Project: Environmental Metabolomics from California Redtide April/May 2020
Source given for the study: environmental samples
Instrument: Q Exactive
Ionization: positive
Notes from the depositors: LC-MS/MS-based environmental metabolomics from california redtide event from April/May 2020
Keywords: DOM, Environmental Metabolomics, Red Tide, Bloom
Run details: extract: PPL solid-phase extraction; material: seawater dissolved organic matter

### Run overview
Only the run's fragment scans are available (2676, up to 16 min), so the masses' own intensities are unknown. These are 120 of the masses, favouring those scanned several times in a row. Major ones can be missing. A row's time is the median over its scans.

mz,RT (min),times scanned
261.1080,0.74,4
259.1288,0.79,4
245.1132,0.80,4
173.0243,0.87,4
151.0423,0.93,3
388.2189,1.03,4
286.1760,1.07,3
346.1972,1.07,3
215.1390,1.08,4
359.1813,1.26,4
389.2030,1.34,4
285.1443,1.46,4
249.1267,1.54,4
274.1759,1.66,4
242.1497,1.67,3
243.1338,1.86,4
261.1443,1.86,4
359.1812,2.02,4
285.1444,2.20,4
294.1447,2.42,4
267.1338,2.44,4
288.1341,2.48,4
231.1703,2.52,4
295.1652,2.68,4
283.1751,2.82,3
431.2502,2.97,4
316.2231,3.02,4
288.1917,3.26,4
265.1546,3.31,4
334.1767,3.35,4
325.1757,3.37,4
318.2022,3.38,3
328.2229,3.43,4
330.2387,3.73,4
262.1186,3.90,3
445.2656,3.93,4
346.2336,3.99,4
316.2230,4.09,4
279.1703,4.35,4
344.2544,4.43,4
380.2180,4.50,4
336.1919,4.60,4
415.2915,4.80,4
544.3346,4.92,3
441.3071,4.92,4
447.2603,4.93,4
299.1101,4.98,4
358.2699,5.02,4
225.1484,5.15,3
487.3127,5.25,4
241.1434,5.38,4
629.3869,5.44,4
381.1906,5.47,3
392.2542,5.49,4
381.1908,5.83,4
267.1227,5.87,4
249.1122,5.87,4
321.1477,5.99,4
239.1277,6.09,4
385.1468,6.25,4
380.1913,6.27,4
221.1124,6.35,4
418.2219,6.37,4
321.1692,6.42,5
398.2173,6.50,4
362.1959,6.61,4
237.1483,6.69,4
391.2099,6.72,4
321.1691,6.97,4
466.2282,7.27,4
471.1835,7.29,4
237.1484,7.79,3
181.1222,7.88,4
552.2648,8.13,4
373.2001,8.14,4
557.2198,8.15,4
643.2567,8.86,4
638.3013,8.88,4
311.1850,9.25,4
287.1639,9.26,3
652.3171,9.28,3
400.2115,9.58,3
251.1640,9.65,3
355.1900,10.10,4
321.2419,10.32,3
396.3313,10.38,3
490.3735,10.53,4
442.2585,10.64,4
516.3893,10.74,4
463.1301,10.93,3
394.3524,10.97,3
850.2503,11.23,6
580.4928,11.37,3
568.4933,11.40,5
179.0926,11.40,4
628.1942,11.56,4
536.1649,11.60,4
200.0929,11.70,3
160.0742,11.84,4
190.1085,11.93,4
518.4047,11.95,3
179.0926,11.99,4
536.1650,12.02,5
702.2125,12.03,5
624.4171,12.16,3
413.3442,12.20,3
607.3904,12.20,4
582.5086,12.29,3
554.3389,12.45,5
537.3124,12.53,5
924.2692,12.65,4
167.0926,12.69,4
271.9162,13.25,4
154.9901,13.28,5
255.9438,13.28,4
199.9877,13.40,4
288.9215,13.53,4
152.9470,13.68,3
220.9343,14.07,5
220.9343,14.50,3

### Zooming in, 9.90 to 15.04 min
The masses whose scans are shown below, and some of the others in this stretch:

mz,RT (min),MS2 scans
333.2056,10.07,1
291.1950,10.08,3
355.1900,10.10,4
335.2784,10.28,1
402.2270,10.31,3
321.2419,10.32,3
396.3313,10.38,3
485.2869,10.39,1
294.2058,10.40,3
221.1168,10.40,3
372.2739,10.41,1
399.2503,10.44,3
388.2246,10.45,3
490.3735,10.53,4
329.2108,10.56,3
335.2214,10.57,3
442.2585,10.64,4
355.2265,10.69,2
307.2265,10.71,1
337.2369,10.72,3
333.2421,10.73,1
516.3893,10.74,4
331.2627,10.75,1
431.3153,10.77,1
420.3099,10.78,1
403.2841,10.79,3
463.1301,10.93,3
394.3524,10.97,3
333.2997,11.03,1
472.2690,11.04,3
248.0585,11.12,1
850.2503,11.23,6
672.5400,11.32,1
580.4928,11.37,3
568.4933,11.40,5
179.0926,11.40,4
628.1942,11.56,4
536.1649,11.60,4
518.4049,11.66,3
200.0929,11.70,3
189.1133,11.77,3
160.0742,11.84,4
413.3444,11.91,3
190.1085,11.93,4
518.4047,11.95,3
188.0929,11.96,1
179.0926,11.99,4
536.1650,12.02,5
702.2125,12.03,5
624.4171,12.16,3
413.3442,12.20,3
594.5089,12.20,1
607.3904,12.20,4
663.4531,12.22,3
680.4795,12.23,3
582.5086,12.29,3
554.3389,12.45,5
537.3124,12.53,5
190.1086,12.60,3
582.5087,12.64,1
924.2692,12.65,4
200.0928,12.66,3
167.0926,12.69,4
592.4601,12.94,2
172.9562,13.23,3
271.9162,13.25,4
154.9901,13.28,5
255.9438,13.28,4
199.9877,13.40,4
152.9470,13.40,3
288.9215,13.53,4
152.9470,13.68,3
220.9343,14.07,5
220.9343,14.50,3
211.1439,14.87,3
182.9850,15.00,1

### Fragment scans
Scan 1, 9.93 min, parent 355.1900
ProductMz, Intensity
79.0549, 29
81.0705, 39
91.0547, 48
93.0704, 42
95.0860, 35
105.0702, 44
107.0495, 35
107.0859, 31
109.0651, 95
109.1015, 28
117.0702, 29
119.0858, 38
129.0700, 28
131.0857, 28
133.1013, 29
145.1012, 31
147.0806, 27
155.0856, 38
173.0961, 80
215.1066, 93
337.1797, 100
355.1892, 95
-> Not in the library, but it fragments like Gestodene (C#CC1(O)C=CC2C3CCC4=CC(=O)CCC4C3CCC21CC) offset by +43.9898 = +CO2. Likely C22H26O4, observed as [M+H]+. Treat the relationship as a lead only.
Fragment ions:
- 79.0549: C6H7+
- 81.0705: C6H9+
- 91.0547: C7H7+
- 93.0704: C7H9+
- 95.0860: C7H11+
- 105.0702: C8H9+
- 107.0495: C7H7O+
- 107.0859: C8H11+
- 109.0651: C7H9O+
- 109.1015: C8H13+
- 117.0702: C9H9+
- 119.0858: C9H11+
- 129.0700: C10H9+
- 131.0857: C10H11+
- 133.1013: C10H13+
- 145.1012: C11H13+
- 147.0806: C10H11O+
- 155.0856: C12H11+
- 173.0961: C12H13O+ loss of C10H14O3
- 215.1066: C14H15O2+ loss of C8H12O2
- 355.1892: C22H27O4+ (precursor)

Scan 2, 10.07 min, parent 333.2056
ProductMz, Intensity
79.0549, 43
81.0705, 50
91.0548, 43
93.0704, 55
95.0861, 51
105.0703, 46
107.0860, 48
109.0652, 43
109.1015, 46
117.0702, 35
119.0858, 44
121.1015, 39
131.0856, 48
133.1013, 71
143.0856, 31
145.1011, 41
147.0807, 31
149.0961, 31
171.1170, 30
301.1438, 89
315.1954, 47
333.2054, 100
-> Ion formula C20H29O4+; adduct and structure open.
Fragment ions:
- 79.0549: C6H7+
- 81.0705: C6H9+
- 91.0548: C7H7+
- 93.0704: C7H9+
- 95.0861: C7H11+
- 105.0703: C8H9+
- 107.0860: C8H11+
- 109.0652: C7H9O+
- 109.1015: C8H13+
- 117.0702: C9H9+
- 119.0858: C9H11+
- 121.1015: C9H13+
- 131.0856: C10H11+
- 133.1013: C10H13+
- 143.0856: C11H11+ loss of C9H18O4
- 145.1011: C11H13+ loss of C9H16O4
- 147.0807: C10H11O+ loss of C10H18O3
- 149.0961: C10H13O+ loss of C10H16O3
- 171.1170: C13H15+ loss of C7H14O4
- 315.1954: C20H27O3+ loss of H2O
- 333.2054: C20H29O4+ (precursor)

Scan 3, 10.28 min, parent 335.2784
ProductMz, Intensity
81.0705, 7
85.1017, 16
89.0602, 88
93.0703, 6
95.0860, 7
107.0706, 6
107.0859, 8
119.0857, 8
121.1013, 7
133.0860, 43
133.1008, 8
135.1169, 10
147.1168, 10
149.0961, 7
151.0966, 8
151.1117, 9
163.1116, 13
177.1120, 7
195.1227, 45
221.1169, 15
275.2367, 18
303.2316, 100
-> C18H39O5+; most likely C18H38O5 as [M+H]+. No structure assigned. Likely class: Organooxygen compounds.
Candidates for C18H38O5 [M+H]+, with the chance of each:
- 2-[2-[2-(2-decoxyethoxy)ethoxy]ethoxy]ethanol, CCCCCCCCCCOCCOCCOCCOCCO 0.18
- none of these 0.82
Fragment ions:
- 81.0705: C6H9+
- 85.1017: C6H13+
- 93.0703: C7H9+
- 95.0860: C7H11+
- 107.0706: C4H11O3+
- 107.0859: C8H11+
- 119.0857: C9H11+
- 121.1013: C9H13+
- 133.1008: C10H13+
- 135.1169: C10H15+
- 147.1168: C11H15+
- 149.0961: C10H13O+
- 151.0966: C6H15O4+ loss of C12H24O
- 151.1117: C10H15O+
- 163.1116: C11H15O+
- 195.1227: C8H19O5+ loss of C10H20

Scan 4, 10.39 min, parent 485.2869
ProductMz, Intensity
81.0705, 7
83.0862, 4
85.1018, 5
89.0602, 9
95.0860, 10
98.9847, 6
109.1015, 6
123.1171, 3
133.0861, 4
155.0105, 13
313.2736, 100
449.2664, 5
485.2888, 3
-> Tentatively the lipid LPG 16:0 (C22H45O9P, [M+H]+).
Fragment ions:
- 81.0705: C6H9+
- 83.0862: C6H11+
- 85.1018: C6H13+
- 89.0602: C4H9O2+
- 95.0860: C7H11+
- 98.9847: H4O4P+
- 109.1015: C8H13+
- 155.0105: C3H8O5P+
- 313.2736: C19H37O3+ loss of C3H9O6P
- 449.2664: C22H42O7P+ loss of 2 H2O
- 485.2888: C22H46O9P+ (precursor)

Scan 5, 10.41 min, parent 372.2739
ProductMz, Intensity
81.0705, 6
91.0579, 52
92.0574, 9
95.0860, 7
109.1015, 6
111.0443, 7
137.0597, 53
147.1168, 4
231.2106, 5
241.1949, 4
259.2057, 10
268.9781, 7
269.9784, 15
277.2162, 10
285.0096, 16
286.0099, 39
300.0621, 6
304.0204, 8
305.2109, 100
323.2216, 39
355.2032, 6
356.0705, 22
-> C20H38NO5+; most likely C20H34O5 as [M+NH4]+. No structure assigned.
Candidates for C20H34O5 [M+NH4]+, with the chance of each:
- COC(=O)CCCCCCCCCCCCC1(O)OC(=O)C(C)=C1C 0.06
- COC1(CCCCCCCCCCCCC(=O)O)OC(=O)C(C)=C1C (in silico) 0.06
- none of these 0.88
Fragment ions:
- 81.0705: C6H9+
- 95.0860: C7H11+
- 109.1015: C8H13+
- 111.0443: C6H7O2+
- 137.0597: C8H9O2+
- 147.1168: C11H15+
- 231.2106: C17H27+
- 241.1949: C18H25+
- 259.2057: C18H27O+
- 277.2162: C18H29O2+
- 305.2109: C19H29O3+
- 323.2216: C19H31O4+

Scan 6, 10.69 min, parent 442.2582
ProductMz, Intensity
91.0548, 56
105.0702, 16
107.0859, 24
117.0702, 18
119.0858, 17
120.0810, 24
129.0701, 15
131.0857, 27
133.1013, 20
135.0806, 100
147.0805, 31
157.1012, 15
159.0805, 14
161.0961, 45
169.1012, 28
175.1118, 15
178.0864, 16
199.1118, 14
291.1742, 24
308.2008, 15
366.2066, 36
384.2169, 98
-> Ion formula probably C26H36NO5+.
Fragment ions:
- 91.0548: C7H7+
- 105.0702: C8H9+
- 107.0859: C8H11+
- 117.0702: C9H9+
- 119.0858: C9H11+
- 120.0810: C8H10N+
- 129.0701: C10H9+
- 131.0857: C10H11+
- 133.1013: C10H13+
- 135.0806: C9H11O+
- 147.0805: C10H11O+
- 157.1012: C12H13+
- 159.0805: C11H11O+
- 161.0961: C11H13O+
- 169.1012: C13H13+
- 175.1118: C12H15O+
- 178.0864: C10H12NO2+
- 199.1118: C14H15O+
- 291.1742: C21H23O+ loss of C5H13NO4
- 308.2008: C21H26NO+ loss of C5H10O4
- 366.2066: C23H28NO3+ loss of C3H8O2
- 384.2169: C23H30NO4+ loss of C3H6O

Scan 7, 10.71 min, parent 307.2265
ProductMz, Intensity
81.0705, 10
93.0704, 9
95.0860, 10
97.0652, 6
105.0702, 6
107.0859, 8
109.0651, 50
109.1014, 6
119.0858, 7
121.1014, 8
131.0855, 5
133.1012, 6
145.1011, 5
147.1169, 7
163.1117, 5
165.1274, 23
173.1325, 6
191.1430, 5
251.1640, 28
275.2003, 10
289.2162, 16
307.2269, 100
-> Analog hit: 2-Methyl-6-methylidene-9-propan-2-yl-11-oxatricyclo[6.2.1.01,5]undecan-8-ol | C=C1CC2(O)OC3(CC2C(C)C)C(C)CCC13 | [M+H-H2O]+ | delta +88.0524 | +C4H8O2. That gives C19H31O3+. The scaffold is a hypothesis.
Fragment ions:
- 81.0705: C6H9+
- 93.0704: C7H9+
- 95.0860: C7H11+
- 97.0652: C6H9O+
- 105.0702: C8H9+
- 107.0859: C8H11+
- 109.0651: C7H9O+ loss of C12H22O2
- 109.1014: C8H13+ loss of C11H18O3
- 119.0858: C9H11+ loss of C10H20O3
- 121.1014: C9H13+ loss of C10H18O3
- 131.0855: C10H11+ loss of C9H20O3
- 133.1012: C10H13+ loss of C9H18O3
- 145.1011: C11H13+ loss of C8H18O3
- 147.1169: C11H15+ loss of C8H16O3
- 163.1117: C11H15O+ loss of C8H16O2
- 173.1325: C13H17+ loss of C6H14O3
- 191.1430: C13H19O+ loss of C6H12O2
- 251.1640: C15H23O3+ loss of C4H8
- 289.2162: C19H29O2+ loss of H2O
- 307.2269: C19H31O3+ (precursor)

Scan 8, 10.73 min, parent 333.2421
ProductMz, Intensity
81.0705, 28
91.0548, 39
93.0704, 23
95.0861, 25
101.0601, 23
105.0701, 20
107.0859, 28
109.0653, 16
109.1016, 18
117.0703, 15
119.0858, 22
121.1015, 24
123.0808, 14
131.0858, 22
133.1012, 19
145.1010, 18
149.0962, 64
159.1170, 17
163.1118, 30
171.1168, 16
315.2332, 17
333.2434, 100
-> Ion formula C21H33O3+; adduct and structure open.
Fragment ions:
- 81.0705: C6H9+
- 91.0548: C7H7+
- 93.0704: C7H9+
- 95.0861: C7H11+
- 101.0601: C5H9O2+
- 105.0701: C8H9+
- 107.0859: C8H11+
- 109.0653: C7H9O+
- 109.1016: C8H13+
- 117.0703: C9H9+
- 119.0858: C9H11+
- 121.1015: C9H13+
- 123.0808: C8H11O+
- 131.0858: C10H11+
- 133.1012: C10H13+
- 145.1010: C11H13+ loss of C10H20O3
- 149.0962: C10H13O+ loss of C11H20O2
- 159.1170: C12H15+ loss of C9H18O3
- 163.1118: C11H15O+ loss of C10H18O2
- 171.1168: C13H15+ loss of C8H18O3
- 315.2332: C21H31O2+ loss of H2O
- 333.2434: C21H33O3+ (precursor)

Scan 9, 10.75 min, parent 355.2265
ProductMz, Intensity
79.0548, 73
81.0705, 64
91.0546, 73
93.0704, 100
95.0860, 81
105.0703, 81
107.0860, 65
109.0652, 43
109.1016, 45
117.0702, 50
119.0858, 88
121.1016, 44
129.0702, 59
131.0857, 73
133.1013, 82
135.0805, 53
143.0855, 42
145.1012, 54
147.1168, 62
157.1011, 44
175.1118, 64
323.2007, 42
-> Ion formula C23H31O3+; adduct and structure open.
Fragment ions:
- 79.0548: C6H7+
- 81.0705: C6H9+
- 91.0546: C7H7+
- 93.0704: C7H9+
- 95.0860: C7H11+
- 105.0703: C8H9+
- 107.0860: C8H11+
- 109.0652: C7H9O+
- 109.1016: C8H13+
- 117.0702: C9H9+
- 119.0858: C9H11+
- 121.1016: C9H13+
- 129.0702: C10H9+
- 131.0857: C10H11+
- 133.1013: C10H13+
- 135.0805: C9H11O+
- 143.0855: C11H11+
- 145.1012: C11H13+
- 147.1168: C11H15+
- 157.1011: C12H13+ loss of C11H18O3
- 175.1118: C12H15O+ loss of C11H16O2
- 323.2007: C22H27O2+ loss of CH4O

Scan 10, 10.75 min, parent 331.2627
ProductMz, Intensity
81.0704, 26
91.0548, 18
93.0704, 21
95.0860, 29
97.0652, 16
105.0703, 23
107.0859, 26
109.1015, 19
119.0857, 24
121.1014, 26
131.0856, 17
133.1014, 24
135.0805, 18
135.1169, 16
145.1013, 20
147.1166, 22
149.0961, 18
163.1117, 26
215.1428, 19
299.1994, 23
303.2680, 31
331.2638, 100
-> Ion formula C22H35O2+; adduct and structure open.
Fragment ions:
- 81.0704: C6H9+
- 91.0548: C7H7+
- 93.0704: C7H9+
- 95.0860: C7H11+
- 97.0652: C6H9O+
- 105.0703: C8H9+
- 107.0859: C8H11+
- 109.1015: C8H13+
- 119.0857: C9H11+
- 121.1014: C9H13+
- 131.0856: C10H11+
- 133.1014: C10H13+ loss of C12H22O2
- 135.0805: C9H11O+ loss of C13H24O
- 135.1169: C10H15+ loss of C12H20O2
- 145.1013: C11H13+ loss of C11H22O2
- 147.1166: C11H15+ loss of C11H20O2
- 149.0961: C10H13O+ loss of C12H22O
- 163.1117: C11H15O+ loss of C11H20O
- 215.1428: C15H19O+ loss of C7H16O
- 303.2680: C21H35O+ loss of CO
- 331.2638: C22H35O2+ (precursor)

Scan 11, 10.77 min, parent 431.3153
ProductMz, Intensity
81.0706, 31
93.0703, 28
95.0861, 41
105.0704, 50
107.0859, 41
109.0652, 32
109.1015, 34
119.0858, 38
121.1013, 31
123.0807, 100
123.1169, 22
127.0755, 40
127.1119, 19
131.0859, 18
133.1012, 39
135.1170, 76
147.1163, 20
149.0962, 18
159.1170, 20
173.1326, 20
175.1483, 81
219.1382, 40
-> Ion formula C27H43O4+; adduct and structure open.
Fragment ions:
- 81.0706: C6H9+
- 93.0703: C7H9+
- 95.0861: C7H11+
- 105.0704: C8H9+
- 107.0859: C8H11+
- 109.0652: C7H9O+
- 109.1015: C8H13+
- 119.0858: C9H11+
- 121.1013: C9H13+
- 123.0807: C8H11O+
- 123.1169: C9H15+
- 127.0755: C7H11O2+
- 127.1119: C8H15O+
- 131.0859: C10H11+
- 133.1012: C10H13+
- 135.1170: C10H15+
- 147.1163: C11H15+
- 149.0962: C10H13O+
- 159.1170: C12H15+
- 173.1326: C13H17+
- 175.1483: C13H19+
- 219.1382: C14H19O2+

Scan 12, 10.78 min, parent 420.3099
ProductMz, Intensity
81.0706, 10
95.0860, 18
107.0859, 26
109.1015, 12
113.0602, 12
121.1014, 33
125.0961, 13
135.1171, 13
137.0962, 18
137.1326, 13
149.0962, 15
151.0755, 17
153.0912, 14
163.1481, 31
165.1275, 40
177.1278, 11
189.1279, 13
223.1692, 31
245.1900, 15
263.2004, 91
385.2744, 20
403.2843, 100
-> Ion formula C25H42NO4+; adduct and structure open.
Fragment ions:
- 81.0706: C6H9+
- 95.0860: C7H11+
- 107.0859: C8H11+
- 109.1015: C8H13+
- 113.0602: C6H9O2+
- 121.1014: C9H13+
- 125.0961: C8H13O+
- 135.1171: C10H15+
- 137.0962: C9H13O+
- 137.1326: C10H17+
- 149.0962: C10H13O+
- 151.0755: C9H11O2+
- 153.0912: C9H13O2+
- 163.1481: C12H19+
- 165.1275: C11H17O+
- 177.1278: C12H17O+
- 189.1279: C13H17O+
- 223.1692: C14H23O2+ loss of C11H19NO2
- 245.1900: C17H25O+ loss of C8H17NO3
- 263.2004: C17H27O2+ loss of C8H15NO2
- 385.2744: C25H37O3+ loss of H2O + NH3
- 403.2843: C25H39O4+ loss of NH3

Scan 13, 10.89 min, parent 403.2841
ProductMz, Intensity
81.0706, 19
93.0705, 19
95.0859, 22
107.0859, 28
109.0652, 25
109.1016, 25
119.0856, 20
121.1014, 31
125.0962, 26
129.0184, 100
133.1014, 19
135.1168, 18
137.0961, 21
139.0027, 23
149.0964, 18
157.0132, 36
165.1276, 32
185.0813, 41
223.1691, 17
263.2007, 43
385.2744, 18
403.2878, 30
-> Ion formula probably C25H39O4+.
Fragment ions:
- 81.0706: C6H9+
- 93.0705: C7H9+
- 95.0859: C7H11+
- 107.0859: C8H11+
- 109.0652: C7H9O+
- 109.1016: C8H13+
- 119.0856: C9H11+
- 121.1014: C9H13+
- 125.0962: C8H13O+
- 129.0184: C5H5O4+
- 133.1014: C10H13+
- 135.1168: C10H15+
- 137.0961: C9H13O+
- 149.0964: C10H13O+
- 165.1276: C11H17O+
- 185.0813: C9H13O4+
- 223.1691: C14H23O2+ loss of C11H16O2
- 263.2007: C17H27O2+ loss of C8H12O2
- 385.2744: C25H37O3+ loss of H2O
- 403.2878: C25H39O4+ (precursor)

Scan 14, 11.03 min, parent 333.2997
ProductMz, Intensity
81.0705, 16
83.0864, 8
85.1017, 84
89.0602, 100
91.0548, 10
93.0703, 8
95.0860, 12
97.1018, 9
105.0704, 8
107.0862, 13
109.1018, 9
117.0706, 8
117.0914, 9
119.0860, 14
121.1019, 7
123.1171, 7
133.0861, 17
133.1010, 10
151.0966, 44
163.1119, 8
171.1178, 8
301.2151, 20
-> C19H41O4+; most likely C19H40O4 as [M+H]+. No structure assigned. Likely class: Organooxygen compounds.
Candidates for C19H40O4 [M+H]+, with the chance of each:
- 2-[2-(2-tridecoxyethoxy)ethoxy]ethanol, CCCCCCCCCCCCCOCCOCCOCCO 0.51
- none of these 0.49
Fragment ions:
- 81.0705: C6H9+
- 83.0864: C6H11+
- 85.1017: C6H13+
- 91.0548: C7H7+
- 93.0703: C7H9+
- 95.0860: C7H11+
- 97.1018: C7H13+
- 105.0704: C8H9+
- 107.0862: C8H11+
- 109.1018: C8H13+
- 117.0914: C6H13O2+
- 119.0860: C9H11+
- 121.1019: C9H13+
- 123.1171: C9H15+
- 133.1010: C10H13+
- 151.0966: C6H15O4+ loss of C13H26

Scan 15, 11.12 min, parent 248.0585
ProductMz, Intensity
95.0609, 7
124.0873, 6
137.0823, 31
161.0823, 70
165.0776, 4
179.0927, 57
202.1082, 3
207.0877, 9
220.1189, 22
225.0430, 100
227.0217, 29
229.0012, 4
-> Low-mass fragments fit 161.0823 C8H9N4+, 95.0609 C5H7N2+. No confident formula. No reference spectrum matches.

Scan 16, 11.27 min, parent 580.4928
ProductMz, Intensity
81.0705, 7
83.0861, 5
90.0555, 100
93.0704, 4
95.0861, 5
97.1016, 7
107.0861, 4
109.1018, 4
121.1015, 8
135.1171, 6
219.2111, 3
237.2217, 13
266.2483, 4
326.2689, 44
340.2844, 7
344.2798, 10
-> Ion formula C35H66NO5+; adduct and structure open. Likely class: Carboxylic acids and derivatives.
Fragment ions:
- 81.0705: C6H9+
- 83.0861: C6H11+
- 90.0555: C3H8NO2+
- 95.0861: C7H11+
- 97.1016: C7H13+
- 107.0861: C8H11+
- 121.1015: C9H13+
- 135.1171: C10H15+
- 237.2217: C16H29O+
- 266.2483: C17H32NO+
- 326.2689: C19H36NO3+
- 340.2844: C20H38NO3+
- 344.2798: C19H38NO4+

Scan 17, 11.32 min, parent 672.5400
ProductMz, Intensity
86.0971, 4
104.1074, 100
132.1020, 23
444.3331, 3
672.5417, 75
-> C38H74NO8+; most likely C38H73NO8 as [M+H]+. No structure assigned. Likely class: Glycerolipids.
Fragment ions:
- 86.0971: C5H12N+
- 104.1074: C5H14NO+
- 132.1020: C6H14NO2+
- 672.5417: C38H74NO8+ (precursor)

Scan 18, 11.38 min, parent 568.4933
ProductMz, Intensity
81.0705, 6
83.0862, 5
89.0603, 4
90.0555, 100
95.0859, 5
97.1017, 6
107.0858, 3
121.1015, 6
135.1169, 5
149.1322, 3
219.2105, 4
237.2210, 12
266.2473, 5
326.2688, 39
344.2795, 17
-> Ion formula C34H66NO5+; adduct and structure open. Likely class: Carboxylic acids and derivatives.
Fragment ions:
- 81.0705: C6H9+
- 83.0862: C6H11+
- 90.0555: C3H8NO2+
- 95.0859: C7H11+
- 97.1017: C7H13+
- 121.1015: C9H13+
- 135.1169: C10H15+
- 219.2105: C16H27+
- 237.2210: C16H29O+
- 266.2473: C17H32NO+
- 326.2688: C19H36NO3+
- 344.2795: C19H38NO4+

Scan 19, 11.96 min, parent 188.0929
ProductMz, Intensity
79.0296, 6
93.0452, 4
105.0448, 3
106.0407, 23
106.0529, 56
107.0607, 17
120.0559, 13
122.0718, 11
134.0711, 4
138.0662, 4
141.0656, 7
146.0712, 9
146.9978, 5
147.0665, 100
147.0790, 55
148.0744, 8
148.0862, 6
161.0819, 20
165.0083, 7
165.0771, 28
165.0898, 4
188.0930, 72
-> Ion formula C9H10N5+; adduct and structure open.
Fragment ions:
- 79.0296: C4H3N2+ loss of C5H7N3
- 106.0407: C5H4N3+ loss of C4H6N2
- 106.0529: C6H6N2+•
- 107.0607: C6H7N2+ loss of C3H3N3
- 120.0559: C6H6N3+ loss of C3H4N2
- 122.0718: C6H8N3+ loss of C3H2N2
- 146.0712: C8H8N3+ loss of CH2N2
- 147.0665: C7H7N4+ loss of C2H3N
- 147.0790: C8H9N3+•
- 148.0862: C8H10N3+ loss of CN2
- 161.0819: C8H9N4+ loss of HCN
- 188.0930: C9H10N5+ (precursor)

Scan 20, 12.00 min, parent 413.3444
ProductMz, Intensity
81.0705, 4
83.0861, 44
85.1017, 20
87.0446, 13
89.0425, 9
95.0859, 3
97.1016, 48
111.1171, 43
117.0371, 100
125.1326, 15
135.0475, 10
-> C25H49O2S+; most likely C25H48O2S as [M+H]+. No structure assigned. Likely class: Fatty Acyls.
Candidates for C25H48O2S [M+H]+, with the chance of each:
- CSCCCC(=O)OCC=C(C)CCCC(C)CCCC(C)CCCC(C)C (in silico) 0.16
- none of these 0.84
Fragment ions:
- 81.0705: C6H9+
- 83.0861: C6H11+
- 85.1017: C6H13+
- 87.0446: C4H7O2+
- 89.0425: C4H9S+
- 97.1016: C7H13+
- 111.1171: C8H15+
- 117.0371: C5H9OS+
- 125.1326: C9H17+
- 135.0475: C5H11O2S+

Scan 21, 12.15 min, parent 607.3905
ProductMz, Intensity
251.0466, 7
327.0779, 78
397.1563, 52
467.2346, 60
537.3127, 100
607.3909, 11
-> C38H56O4P+; most likely C38H55O4P as [M+H]+. No structure assigned. Likely class: Organic phosphoric acids and derivatives.
Candidates for C38H55O4P [M+H]+, with the chance of each:
- CCC(C)(C)c1ccc(OP(=O)(Oc2ccccc2)Oc2ccc(C(C)(C)CC)cc2C(C)(C)CC)c(C(C)(C)CC)c1 (in silico) 0.11
- CCC(C)(C)c1ccc(OP(=O)(Oc2ccc(C(C)(C)CC)cc2)Oc2ccc(C(C)(C)CC)cc2C(C)(C)CC)cc1 (in silico) 0.05
- none of these 0.84
Fragment ions:
- 251.0466: C12H12O4P+
- 327.0779: C18H16O4P+
- 397.1563: C23H26O4P+
- 467.2346: C28H36O4P+ loss of C10H20
- 537.3127: C33H46O4P+ loss of C5H10
- 607.3909: C38H56O4P+ (precursor)

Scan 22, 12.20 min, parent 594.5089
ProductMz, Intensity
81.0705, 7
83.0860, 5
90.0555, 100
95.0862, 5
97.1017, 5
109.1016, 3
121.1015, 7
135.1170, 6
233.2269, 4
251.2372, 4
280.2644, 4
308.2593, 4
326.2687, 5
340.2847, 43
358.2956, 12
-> Ion formula C36H68NO5+; adduct and structure open. Likely class: Carboxylic acids and derivatives.
Fragment ions:
- 81.0705: C6H9+
- 83.0860: C6H11+
- 90.0555: C3H8NO2+
- 95.0862: C7H11+
- 97.1017: C7H13+
- 121.1015: C9H13+
- 135.1170: C10H15+
- 233.2269: C17H29+
- 326.2687: C19H36NO3+
- 340.2847: C20H38NO3+
- 358.2956: C20H40NO4+

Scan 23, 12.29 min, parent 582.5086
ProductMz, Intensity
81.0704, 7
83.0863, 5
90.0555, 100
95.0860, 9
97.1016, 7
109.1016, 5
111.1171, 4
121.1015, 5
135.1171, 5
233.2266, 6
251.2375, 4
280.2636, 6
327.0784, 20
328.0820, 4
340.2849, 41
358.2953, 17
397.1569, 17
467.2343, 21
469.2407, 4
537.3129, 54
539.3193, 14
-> C35H68NO5+; most likely C35H67NO5 as [M+H]+. No structure assigned. Likely class: Carboxylic acids and derivatives.
Candidates for C35H67NO5 [M+H]+, with the chance of each:
- COC(=O)CNC(=O)CC(CCCCCCCCCCCC(C)C)OC(=O)CCCCCCCCCCCC(C)C (in silico) 0.20
- none of these 0.80
Fragment ions:
- 81.0704: C6H9+
- 83.0863: C6H11+
- 90.0555: C3H8NO2+
- 95.0860: C7H11+
- 97.1016: C7H13+
- 109.1016: C8H13+
- 121.1015: C9H13+
- 135.1171: C10H15+
- 233.2266: C17H29+
- 251.2375: C17H31O+
- 280.2636: C18H34NO+
- 340.2849: C20H38NO3+
- 358.2953: C20H40NO4+

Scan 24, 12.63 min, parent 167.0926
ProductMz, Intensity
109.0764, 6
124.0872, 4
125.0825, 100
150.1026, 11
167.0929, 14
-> C7H11N4O+; most likely C7H10N4O as [M+H]+. No structure assigned.
Candidates for C7H10N4O [M+H]+, with the chance of each:
- CC(=O)Nc1nc(C)nc(C)n1 (in silico) 0.06
- CC(=O)Nc1nnc(C)c(C)n1 (in silico) 0.05
- N-[6-(methylamino)pyrimidin-4-yl]acetamide, CNc1cc(NC(C)=O)ncn1 0.04
- none of these 0.85
Fragment ions:
- 109.0764: C6H9N2+ loss of CH2N2O
- 125.0825: C5H9N4+ loss of C2H2O
- 167.0929: C7H11N4O+ (precursor)

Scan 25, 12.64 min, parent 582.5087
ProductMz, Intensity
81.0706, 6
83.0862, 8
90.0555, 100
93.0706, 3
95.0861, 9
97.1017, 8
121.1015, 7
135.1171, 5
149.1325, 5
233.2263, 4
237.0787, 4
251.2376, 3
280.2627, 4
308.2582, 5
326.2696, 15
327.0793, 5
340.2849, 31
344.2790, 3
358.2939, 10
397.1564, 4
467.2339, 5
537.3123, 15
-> C35H68NO5+; most likely C35H67NO5 as [M+H]+. No structure assigned. Likely class: Carboxylic acids and derivatives.
Candidates for C35H67NO5 [M+H]+, with the chance of each:
- COC(=O)CNC(=O)CC(CCCCCCCCCCCC(C)C)OC(=O)CCCCCCCCCCCC(C)C (in silico) 0.20
- none of these 0.80
Fragment ions:
- 81.0706: C6H9+
- 83.0862: C6H11+
- 90.0555: C3H8NO2+
- 95.0861: C7H11+
- 97.1017: C7H13+
- 121.1015: C9H13+
- 135.1171: C10H15+
- 149.1325: C11H17+
- 233.2263: C17H29+
- 308.2582: C19H34NO2+
- 326.2696: C19H36NO3+
- 340.2849: C20H38NO3+

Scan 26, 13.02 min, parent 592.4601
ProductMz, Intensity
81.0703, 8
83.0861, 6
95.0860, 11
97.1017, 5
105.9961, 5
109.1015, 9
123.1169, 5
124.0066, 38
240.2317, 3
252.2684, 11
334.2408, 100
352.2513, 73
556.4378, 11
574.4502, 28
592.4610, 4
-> C32H66NO6S+; most likely C32H65NO6S as [M+H]+. No structure assigned.
Candidates for C32H65NO6S [M+H]+, with the chance of each:
- CC(C)CCCCCCCCCCCC(O)C(CS(=O)(=O)O)NC(=O)C(O)CCCCCCCCCCC(C)C 0.12
- CCCCCCCCCCCCCCC(O)C(CS(=O)(=O)O)NC(=O)C(O)CCCCCCCCCCCCC 0.03
- none of these 0.85
Fragment ions:
- 81.0703: C6H9+
- 83.0861: C6H11+
- 95.0860: C7H11+
- 97.1017: C7H13+
- 105.9961: C2H4NO2S+
- 109.1015: C8H13+
- 123.1169: C9H15+
- 124.0066: C2H6NO3S+
- 252.2684: C17H34N+
- 334.2408: C17H36NO3S+
- 352.2513: C17H38NO4S+
- 574.4502: C32H64NO5S+ loss of H2O
- 592.4610: C32H66NO6S+ (precursor)

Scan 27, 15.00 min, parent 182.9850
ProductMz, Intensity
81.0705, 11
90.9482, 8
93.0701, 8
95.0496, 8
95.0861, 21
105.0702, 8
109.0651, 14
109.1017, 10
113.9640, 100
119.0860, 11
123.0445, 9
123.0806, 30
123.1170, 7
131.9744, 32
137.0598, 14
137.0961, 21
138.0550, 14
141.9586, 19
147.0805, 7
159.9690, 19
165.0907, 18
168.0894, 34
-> Reads as iron adduct ion (FeC5H7N2O2+). This scan alone may not settle the call.

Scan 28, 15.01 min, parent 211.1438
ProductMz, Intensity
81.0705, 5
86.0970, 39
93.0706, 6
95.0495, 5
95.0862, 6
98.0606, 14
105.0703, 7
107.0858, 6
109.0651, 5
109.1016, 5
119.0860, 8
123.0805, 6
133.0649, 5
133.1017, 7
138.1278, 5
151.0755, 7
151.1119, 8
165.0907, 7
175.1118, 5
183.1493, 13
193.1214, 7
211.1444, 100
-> Ion formula probably C11H19N2O2+. Likely class: Carboxylic acids and derivatives.
Fragment ions:
- 81.0705: C6H9+ loss of C5H10N2O2
- 86.0970: C5H12N+ loss of C6H7NO2
- 93.0706: C7H9+ loss of C4H10N2O2
- 95.0495: C6H7O+ loss of C5H12N2O
- 95.0862: C7H11+ loss of C4H8N2O2
- 98.0606: C5H8NO+ loss of C6H11NO
- 105.0703: C8H9+ loss of C3H10N2O2
- 107.0858: C8H11+ loss of C3H8N2O2
- 109.0651: C7H9O+ loss of C4H10N2O
- 109.1016: C8H13+ loss of C3H6N2O2
- 119.0860: C9H11+ loss of C2H8N2O2
- 123.0805: C8H11O+ loss of C3H8N2O
- 133.0649: C9H9O+
- 133.1017: C10H13+ loss of CH6N2O2
- 138.1278: C9H16N+ loss of C2H3NO2
- 151.0755: C9H11O2+ loss of C2H8N2
- 151.1119: C10H15O+ loss of CH4N2O
- 165.0907: C10H13O2+ loss of CH6N2
- 183.1493: C10H19N2O+ loss of CO
- 211.1444: C11H19N2O2+ (precursor)

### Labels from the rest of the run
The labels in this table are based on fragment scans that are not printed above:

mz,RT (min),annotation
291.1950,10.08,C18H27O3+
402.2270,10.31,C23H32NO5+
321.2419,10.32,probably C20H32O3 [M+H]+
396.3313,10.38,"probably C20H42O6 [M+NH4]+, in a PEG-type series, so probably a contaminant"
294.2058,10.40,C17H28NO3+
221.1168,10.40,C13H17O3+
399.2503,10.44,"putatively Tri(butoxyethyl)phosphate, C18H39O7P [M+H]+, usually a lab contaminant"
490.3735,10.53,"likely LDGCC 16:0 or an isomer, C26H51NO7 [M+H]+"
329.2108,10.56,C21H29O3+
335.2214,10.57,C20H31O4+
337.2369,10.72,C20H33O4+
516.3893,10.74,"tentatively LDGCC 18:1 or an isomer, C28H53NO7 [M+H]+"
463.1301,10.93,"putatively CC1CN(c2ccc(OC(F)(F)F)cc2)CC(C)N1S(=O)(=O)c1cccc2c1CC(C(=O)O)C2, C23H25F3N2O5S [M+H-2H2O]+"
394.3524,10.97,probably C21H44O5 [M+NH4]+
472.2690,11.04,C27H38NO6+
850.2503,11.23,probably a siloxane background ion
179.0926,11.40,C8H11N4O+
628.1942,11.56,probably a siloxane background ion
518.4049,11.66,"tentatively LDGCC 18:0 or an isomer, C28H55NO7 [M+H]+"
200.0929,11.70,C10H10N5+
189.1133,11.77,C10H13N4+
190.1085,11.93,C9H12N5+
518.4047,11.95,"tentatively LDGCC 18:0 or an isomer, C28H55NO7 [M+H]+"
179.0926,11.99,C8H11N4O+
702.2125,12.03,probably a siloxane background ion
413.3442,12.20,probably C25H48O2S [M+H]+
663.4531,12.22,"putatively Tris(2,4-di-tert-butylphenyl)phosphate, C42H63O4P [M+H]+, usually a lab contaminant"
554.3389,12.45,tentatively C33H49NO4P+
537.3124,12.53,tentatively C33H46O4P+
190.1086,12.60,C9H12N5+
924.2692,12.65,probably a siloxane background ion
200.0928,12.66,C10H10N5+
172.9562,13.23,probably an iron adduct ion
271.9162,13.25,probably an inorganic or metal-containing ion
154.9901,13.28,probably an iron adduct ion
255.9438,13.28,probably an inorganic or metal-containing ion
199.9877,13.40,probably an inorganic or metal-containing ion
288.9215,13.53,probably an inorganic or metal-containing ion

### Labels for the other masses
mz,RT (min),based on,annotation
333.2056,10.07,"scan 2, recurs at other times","C20H29O4+ (perhaps background, or a peak's tail)"
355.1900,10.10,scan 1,probably C22H26O4 [M+H]+
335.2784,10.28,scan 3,probably C18H38O5 [M+H]+
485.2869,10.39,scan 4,"tentatively LPG 16:0, C22H45O9P [M+H]+"
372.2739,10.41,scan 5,probably C20H34O5 [M+NH4]+
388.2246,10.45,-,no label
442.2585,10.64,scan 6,tentatively C26H36NO5+
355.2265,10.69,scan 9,C23H31O3+
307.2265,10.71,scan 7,C19H31O3+
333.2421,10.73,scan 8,C21H33O3+
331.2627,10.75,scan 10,C22H35O2+
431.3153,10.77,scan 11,C27H43O4+
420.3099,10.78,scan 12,C25H42NO4+
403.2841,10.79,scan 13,tentatively C25H39O4+
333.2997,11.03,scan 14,probably C19H40O4 [M+H]+
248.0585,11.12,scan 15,no label
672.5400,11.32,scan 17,probably C38H73NO8 [M+H]+
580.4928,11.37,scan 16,C35H66NO5+
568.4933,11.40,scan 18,C34H66NO5+
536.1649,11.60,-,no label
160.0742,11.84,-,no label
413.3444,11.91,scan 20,probably C25H48O2S [M+H]+
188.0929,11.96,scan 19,C9H10N5+
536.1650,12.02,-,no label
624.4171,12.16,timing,probably [M+NH4]+ of the molecule that gives 607.3904 (C38H55O4P)
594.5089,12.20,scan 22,C36H68NO5+
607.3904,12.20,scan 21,probably C38H55O4P [M+H]+
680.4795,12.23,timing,"probably [M+NH4]+ of the molecule that gives 663.4531 (putatively Tris(2,4-di-tert-butylphenyl)phosphate), usually a lab contaminant"
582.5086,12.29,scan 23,probably C35H67NO5 [M+H]+
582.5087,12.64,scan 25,probably C35H67NO5 [M+H]+
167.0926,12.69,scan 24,probably C7H10N4O [M+H]+
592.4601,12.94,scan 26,probably C32H65NO6S [M+H]+
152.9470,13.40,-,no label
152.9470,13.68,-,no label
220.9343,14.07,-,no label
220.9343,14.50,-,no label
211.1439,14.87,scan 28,tentatively C11H19N2O2+
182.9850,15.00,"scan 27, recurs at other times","probably an iron adduct ion (perhaps background, or a peak's tail)"

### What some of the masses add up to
- At 12.20 min, 2 masses probably come from one molecule, C38H55O4P: 607.3904 [M+H]+ and 624.4171 [M+NH4]+.
- At 12.22 min, 2 masses probably come from one molecule, putatively Tris(2,4-di-tert-butylphenyl)phosphate (C42H63O4P), usually a lab contaminant: 663.4531 [M+H]+ and 680.4795 [M+NH4]+.